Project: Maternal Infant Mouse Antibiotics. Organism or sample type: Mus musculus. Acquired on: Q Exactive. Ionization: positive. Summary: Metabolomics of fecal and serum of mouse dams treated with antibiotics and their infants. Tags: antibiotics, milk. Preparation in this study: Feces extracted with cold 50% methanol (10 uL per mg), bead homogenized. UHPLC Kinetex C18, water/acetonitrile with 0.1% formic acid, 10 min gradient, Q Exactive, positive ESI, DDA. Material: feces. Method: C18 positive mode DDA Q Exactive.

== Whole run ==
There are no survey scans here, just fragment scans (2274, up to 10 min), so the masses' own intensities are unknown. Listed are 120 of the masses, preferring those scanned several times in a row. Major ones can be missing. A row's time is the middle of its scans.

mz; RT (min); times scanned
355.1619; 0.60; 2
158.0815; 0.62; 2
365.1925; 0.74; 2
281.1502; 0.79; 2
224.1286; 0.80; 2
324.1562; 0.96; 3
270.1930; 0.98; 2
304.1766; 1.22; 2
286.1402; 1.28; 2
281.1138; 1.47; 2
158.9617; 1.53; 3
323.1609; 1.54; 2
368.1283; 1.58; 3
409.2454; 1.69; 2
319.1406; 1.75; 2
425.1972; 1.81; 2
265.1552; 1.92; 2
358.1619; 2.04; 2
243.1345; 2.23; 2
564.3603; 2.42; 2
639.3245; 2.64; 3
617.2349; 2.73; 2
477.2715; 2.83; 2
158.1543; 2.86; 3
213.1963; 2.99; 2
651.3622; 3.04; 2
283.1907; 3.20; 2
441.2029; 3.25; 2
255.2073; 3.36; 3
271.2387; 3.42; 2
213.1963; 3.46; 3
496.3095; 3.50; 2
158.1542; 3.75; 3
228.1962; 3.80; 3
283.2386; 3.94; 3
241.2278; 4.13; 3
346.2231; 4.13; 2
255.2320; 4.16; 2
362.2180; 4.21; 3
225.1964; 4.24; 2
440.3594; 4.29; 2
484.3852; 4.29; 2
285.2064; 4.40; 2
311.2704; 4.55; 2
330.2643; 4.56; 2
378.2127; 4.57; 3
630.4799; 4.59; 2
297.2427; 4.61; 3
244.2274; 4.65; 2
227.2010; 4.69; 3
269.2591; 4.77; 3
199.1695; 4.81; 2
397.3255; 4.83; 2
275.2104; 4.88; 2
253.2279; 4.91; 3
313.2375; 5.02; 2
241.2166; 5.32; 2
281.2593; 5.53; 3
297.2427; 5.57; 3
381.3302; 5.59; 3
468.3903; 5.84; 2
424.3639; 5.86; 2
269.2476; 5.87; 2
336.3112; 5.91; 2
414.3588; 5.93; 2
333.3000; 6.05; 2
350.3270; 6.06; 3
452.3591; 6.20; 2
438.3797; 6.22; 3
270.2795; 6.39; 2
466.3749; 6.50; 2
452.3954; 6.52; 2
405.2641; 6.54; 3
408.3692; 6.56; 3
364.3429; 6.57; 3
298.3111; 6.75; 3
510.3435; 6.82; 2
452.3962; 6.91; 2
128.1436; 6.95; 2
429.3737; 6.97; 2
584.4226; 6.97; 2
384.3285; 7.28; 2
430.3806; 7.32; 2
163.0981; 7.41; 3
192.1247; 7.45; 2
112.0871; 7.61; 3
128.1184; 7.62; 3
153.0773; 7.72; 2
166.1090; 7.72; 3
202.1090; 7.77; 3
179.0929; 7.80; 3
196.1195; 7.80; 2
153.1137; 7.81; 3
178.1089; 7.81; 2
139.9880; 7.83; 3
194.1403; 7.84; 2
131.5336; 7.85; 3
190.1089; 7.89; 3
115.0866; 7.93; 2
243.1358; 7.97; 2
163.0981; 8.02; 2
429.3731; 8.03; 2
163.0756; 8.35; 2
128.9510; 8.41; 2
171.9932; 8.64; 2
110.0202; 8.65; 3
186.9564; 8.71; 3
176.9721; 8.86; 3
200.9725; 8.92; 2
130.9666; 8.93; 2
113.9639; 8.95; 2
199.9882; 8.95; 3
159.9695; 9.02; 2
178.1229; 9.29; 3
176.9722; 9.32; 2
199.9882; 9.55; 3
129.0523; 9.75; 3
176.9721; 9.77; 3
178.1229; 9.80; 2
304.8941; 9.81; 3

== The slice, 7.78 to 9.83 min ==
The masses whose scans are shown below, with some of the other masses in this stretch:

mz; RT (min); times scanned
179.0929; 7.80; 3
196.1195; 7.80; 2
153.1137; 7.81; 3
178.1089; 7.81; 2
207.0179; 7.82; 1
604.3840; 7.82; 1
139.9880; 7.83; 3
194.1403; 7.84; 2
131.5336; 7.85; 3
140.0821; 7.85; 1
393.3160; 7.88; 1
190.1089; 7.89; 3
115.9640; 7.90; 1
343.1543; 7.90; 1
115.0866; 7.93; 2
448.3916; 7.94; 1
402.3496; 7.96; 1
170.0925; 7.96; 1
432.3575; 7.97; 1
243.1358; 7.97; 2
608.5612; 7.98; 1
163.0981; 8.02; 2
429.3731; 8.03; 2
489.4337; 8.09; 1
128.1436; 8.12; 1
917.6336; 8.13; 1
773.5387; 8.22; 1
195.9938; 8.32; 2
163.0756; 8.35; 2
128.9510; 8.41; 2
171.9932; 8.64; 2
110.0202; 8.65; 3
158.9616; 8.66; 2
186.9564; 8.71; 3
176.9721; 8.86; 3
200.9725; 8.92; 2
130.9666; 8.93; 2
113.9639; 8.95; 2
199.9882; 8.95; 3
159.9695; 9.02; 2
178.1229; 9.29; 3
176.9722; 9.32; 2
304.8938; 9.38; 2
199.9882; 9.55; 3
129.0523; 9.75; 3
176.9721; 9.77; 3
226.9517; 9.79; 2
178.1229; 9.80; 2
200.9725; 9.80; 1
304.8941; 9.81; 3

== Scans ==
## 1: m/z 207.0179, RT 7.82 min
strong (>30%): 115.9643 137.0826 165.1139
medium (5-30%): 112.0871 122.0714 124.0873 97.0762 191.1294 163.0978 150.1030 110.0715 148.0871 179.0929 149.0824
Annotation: No confident formula. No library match.

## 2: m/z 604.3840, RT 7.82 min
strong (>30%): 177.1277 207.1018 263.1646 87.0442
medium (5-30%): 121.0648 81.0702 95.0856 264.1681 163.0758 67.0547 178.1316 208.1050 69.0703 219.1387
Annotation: Likely Cc1cc(CCC(=O)OCCOCCOCCOC(=O)CCc2cc(C)c(O)c(C(C)(C)C)c2)cc(C(C)(C)C)c1O (C34H50O8, [M+NH4]+). Estimated probability 0.82. Class: Benzene and substituted derivatives.
Peak assignments:
- 67.0547 C5H7+
- 69.0703 C5H9+
- 81.0702 C6H9+
- 87.0442 C4H7O2+
- 95.0856 C7H11+
- 121.0648 C8H9O+
- 163.0758 C10H11O2+
- 177.1277 C12H17O+ (piece *Cc1cc(C)c(O)c(C(C)(C)C)c1)
- 207.1018 C12H15O3+
- 219.1387 C14H19O2+ (piece *C(=O)CCc1cc(C)c(O)c(C(C)(C)C)c1)
- 263.1646 C16H23O3+ (piece *CCOC(=O)CCc1cc(C)c(O)c(C(C)(C)C)c1)
Possible structures for C34H50O8 [M+NH4]+ (probability):
- Cc1cc(CCC(=O)OCCOCCOCCOC(=O)CCc2cc(C)c(O)c(C(C)(C)C)c2)cc(C(C)(C)C)c1O: 82%
- none of these: 18%

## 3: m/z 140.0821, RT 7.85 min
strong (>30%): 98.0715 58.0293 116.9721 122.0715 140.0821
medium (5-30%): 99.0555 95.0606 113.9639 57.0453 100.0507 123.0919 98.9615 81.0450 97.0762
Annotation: C6H10N3O+; most likely C6H9N3O as [M+H]+. No structure assigned. Estimated probability 0.85.
Peak assignments:
- 57.0453 C2H5N2+
- 58.0293 C2H4NO+
- 81.0450 C4H5N2+
- 95.0606 C5H7N2+
- 97.0762 C5H9N2+
- 98.0715 C4H8N3+
- 99.0555 C4H7N2O+
- 100.0507 C3H6N3O+
- 122.0715 C6H8N3+
- 140.0821 precursor

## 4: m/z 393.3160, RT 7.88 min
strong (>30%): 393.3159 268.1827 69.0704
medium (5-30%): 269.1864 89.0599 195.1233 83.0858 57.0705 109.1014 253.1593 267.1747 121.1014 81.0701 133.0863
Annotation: [M+H]+ of C28H40O; best candidate, uncertain: Ergosta-4,6,8(14),22-tetraen-3-one, CC(C)C(C)C=CC(C)C1CCC2=C3C=CC4=CC(=O)CCC4(C)C3CCC21C. Estimated probability 0.66.
Peak assignments:
- 57.0705 C4H9+
- 69.0704 C5H9+
- 81.0701 C6H9+
- 83.0858 C6H11+
- 109.1014 C8H13+
- 121.1014 C9H13+
- 253.1593 C18H21O+
- 267.1747 C19H23O+
- 268.1827 C19H24O+•
- 393.3159 precursor
Possible structures for C28H40O [M+H]+ (probability):
- Ergosta-4,6,8(14),22-tetraen-3-one, CC(C)C(C)C=CC(C)C1CCC2=C3C=CC4=CC(=O)CCC4(C)C3CCC21C: 66%
- none of these: 34%

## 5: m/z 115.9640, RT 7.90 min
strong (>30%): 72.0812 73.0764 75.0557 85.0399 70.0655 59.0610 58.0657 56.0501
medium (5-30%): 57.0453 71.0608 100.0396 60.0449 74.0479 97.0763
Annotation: No confident formula. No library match.

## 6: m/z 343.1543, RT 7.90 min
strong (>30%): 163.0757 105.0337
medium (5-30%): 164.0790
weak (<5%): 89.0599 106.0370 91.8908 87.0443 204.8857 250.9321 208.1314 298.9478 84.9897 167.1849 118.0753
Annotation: [M+H]+ of C20H22O5; best candidate, uncertain: Di(propylene glycol) dibenzoate, CC(COCC(C)OC(=O)c1ccccc1)OC(=O)c1ccccc1. Estimated probability 0.60. Class: Benzene and substituted derivatives.
Peak assignments:
- 105.0337 C7H5O+
- 163.0757 C10H11O2+
Possible structures for C20H22O5 [M+H]+ (probability):
- Di(propylene glycol) dibenzoate, CC(COCC(C)OC(=O)c1ccccc1)OC(=O)c1ccccc1: 60%
- 2-(2-benzoyloxypropoxy)propyl benzoate, CC(COC(=O)c1ccccc1)OCC(C)OC(=O)c1ccccc1: 11%
- 3-(3-benzoyloxypropoxy)propyl benzoate, O=C(OCCCOCCCOC(=O)c1ccccc1)c1ccccc1: 10%
- 2-(1-benzoyloxypropan-2-yloxy)propyl benzoate, CC(COC(=O)c1ccccc1)OC(C)COC(=O)c1ccccc1: 9%
- none of these: 10%

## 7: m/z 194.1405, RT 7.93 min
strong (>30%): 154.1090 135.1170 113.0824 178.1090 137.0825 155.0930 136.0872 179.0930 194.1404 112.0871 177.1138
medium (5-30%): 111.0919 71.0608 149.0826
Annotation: Tentative composition C9H16N5+. Estimated probability 0.57.
Peak assignments:
- 71.0608 C3H7N2+
- 111.0919 C6H11N2+
- 112.0871 C5H10N3+
- 113.0824 C4H9N4+
- 136.0872 C7H10N3+
- 137.0825 C6H9N4+
- 149.0826 C7H9N4+
- 154.1090 C6H12N5+
- 178.1090 C8H12N5+
- 194.1404 precursor

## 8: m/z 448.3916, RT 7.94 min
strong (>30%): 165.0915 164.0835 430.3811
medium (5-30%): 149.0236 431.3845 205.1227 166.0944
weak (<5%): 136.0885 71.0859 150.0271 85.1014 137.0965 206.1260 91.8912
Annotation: Losses from the precursor: H2O to 430.3811. Low-mass fragments fit 165.0915 C10H13O2+. Ranked ion formulas (unconfirmed): C25H55NO3P+, score 0.18. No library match.

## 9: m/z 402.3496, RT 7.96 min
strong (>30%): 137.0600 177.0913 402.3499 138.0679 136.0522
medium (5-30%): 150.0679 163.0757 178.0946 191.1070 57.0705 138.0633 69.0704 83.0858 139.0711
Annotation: Low-mass fragments fit 137.0600 C8H9O2+, 83.0858 C6H11+, 69.0704 C5H9+, 57.0705 C4H9+. No confident formula. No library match.

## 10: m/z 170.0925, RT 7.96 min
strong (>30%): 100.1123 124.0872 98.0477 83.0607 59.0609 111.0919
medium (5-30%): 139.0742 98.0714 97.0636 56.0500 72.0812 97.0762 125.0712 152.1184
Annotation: C7H12N3O2+; most likely C7H11N3O2 as [M+H]+. No structure assigned. Estimated probability 0.79.
Peak assignments:
- 56.0500 C3H6N+
- 59.0609 C2H7N2+
- 72.0812 C4H10N+
- 83.0607 C4H7N2+
- 97.0762 C5H9N2+
- 98.0714 C4H8N3+
- 111.0919 C6H11N2+
- 124.0872 C6H10N3+
- 125.0712 C6H9N2O+
- 139.0742 C6H9N3O+•

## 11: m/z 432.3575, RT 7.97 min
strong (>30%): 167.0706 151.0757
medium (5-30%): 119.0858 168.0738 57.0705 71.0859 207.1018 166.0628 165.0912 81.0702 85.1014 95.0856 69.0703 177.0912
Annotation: Low-mass fragments fit 167.0706 C9H11O3+, 151.0757 C9H11O2+, 119.0858 C9H11+, 95.0856 C7H11+, 85.1014 C6H13+, 81.0702 C6H9+, 71.0859 C5H11+, 69.0703 C5H9+, 57.0705 C4H9+. No confident formula. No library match.

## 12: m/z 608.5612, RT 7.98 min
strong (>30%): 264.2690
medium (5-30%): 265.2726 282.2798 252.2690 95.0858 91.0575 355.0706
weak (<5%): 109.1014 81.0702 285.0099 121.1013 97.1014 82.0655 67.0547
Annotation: Probably Cer 38:2;O3, C38H73NO4, as [M+H]+. Estimated probability 0.82.
Peak assignments:
- 81.0702 C6H9+
- 95.0858 C7H11+
- 109.1014 C8H13+
- 252.2690 C17H34N+
- 264.2690 C18H34N+
- 282.2798 C18H36NO+

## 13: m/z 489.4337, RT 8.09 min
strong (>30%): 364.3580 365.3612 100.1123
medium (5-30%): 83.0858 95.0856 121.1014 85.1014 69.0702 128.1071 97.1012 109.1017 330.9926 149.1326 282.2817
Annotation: Low-mass fragments fit 149.1326 C11H17+, 128.1071 C7H14NO+, 121.1014 C9H13+, 109.1017 C8H13+, 100.1123 C6H14N+, 97.1012 C7H13+, 95.0856 C7H11+, 85.1014 C6H13+, 83.0858 C6H11+, 69.0702 C5H9+. No confident formula. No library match.

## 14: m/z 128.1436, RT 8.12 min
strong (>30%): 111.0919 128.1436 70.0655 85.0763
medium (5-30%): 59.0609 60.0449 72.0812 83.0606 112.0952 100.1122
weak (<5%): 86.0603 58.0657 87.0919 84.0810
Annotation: C8H18N+; most likely C8H17N as [M+H]+. No structure assigned. Some main peaks are unassigned, so the spectrum may be mixed.

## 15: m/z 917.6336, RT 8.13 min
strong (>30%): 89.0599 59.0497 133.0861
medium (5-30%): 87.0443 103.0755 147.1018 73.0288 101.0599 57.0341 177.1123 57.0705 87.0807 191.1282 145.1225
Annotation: Low-mass fragments fit 147.1018 C7H15O3+, 145.1225 C8H17O2+, 133.0861 C6H13O3+, 103.0755 C5H11O2+, 101.0599 C5H9O2+, 89.0599 C4H9O2+, 87.0807 C5H11O+, 87.0443 C4H7O2+, 73.0288 C3H5O2+, 59.0497 C3H7O+, 57.0705 C4H9+, 57.0341 C3H5O+. No confident formula. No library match.

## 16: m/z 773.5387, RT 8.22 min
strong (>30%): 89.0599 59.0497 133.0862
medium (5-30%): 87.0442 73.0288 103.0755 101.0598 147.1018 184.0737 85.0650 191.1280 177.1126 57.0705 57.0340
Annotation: Low-mass fragments fit 147.1018 C7H15O3+, 133.0862 C6H13O3+, 103.0755 C5H11O2+, 101.0598 C5H9O2+, 89.0599 C4H9O2+, 87.0442 C4H7O2+, 85.0650 C5H9O+, 73.0288 C3H5O2+, 59.0497 C3H7O+, 57.0705 C4H9+, 57.0340 C3H5O+. No confident formula. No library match.

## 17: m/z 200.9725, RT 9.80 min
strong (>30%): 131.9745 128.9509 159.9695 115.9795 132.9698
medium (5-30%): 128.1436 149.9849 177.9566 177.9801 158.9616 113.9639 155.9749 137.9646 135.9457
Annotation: Reads as inorganic or metal-containing ion. Estimated probability 0.80.

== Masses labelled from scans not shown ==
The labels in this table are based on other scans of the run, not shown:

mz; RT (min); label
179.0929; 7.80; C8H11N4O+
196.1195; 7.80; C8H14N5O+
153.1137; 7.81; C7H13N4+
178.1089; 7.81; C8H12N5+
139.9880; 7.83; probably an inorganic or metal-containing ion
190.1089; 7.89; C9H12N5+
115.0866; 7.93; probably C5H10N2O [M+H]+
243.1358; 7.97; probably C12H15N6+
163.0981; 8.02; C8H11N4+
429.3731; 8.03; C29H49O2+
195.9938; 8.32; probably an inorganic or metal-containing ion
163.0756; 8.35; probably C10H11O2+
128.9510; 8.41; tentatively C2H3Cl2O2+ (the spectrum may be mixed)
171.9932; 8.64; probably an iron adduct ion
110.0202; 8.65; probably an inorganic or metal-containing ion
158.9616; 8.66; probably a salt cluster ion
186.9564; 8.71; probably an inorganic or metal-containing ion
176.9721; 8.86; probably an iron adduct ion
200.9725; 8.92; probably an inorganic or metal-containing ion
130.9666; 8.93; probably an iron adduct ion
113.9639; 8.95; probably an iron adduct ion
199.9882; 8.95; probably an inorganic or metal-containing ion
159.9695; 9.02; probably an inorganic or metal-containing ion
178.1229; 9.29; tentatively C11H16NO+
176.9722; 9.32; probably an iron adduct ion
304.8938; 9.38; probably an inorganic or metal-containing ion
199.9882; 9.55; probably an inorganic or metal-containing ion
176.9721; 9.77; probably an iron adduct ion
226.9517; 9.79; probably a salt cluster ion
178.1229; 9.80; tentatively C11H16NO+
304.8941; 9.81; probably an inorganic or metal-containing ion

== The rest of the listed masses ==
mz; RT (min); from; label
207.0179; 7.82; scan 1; no label
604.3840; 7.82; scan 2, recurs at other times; likely Cc1cc(CCC(=O)OCCOCCOCCOC(=O)CCc2cc(C)c(O)c(C(C)(C)C)c2)cc(C(C)(C)C)c1O, C34H50O8 [M+NH4]+, usually a lab contaminant (perhaps background, or a peak's tail)
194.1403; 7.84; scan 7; tentatively C9H16N5+
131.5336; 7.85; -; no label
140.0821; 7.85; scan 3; probably C6H9N3O [M+H]+
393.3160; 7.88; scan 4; tentatively Ergosta-4,6,8(14),22-tetraen-3-one, C28H40O [M+H]+
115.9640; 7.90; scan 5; no label
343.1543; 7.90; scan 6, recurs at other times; tentatively Di(propylene glycol) dibenzoate, C20H22O5 [M+H]+, usually a lab contaminant (perhaps background, or a peak's tail)
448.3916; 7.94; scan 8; no label
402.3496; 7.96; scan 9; no label
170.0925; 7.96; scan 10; probably C7H11N3O2 [M+H]+
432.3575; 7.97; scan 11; no label
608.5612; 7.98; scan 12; likely Cer 38:2;O3, C38H73NO4 [M+H]+
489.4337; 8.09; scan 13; no label
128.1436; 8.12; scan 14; probably C8H17N [M+H]+ (the spectrum may be mixed)
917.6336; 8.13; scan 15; no label
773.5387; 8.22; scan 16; no label
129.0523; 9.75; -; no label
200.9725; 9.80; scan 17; probably an inorganic or metal-containing ion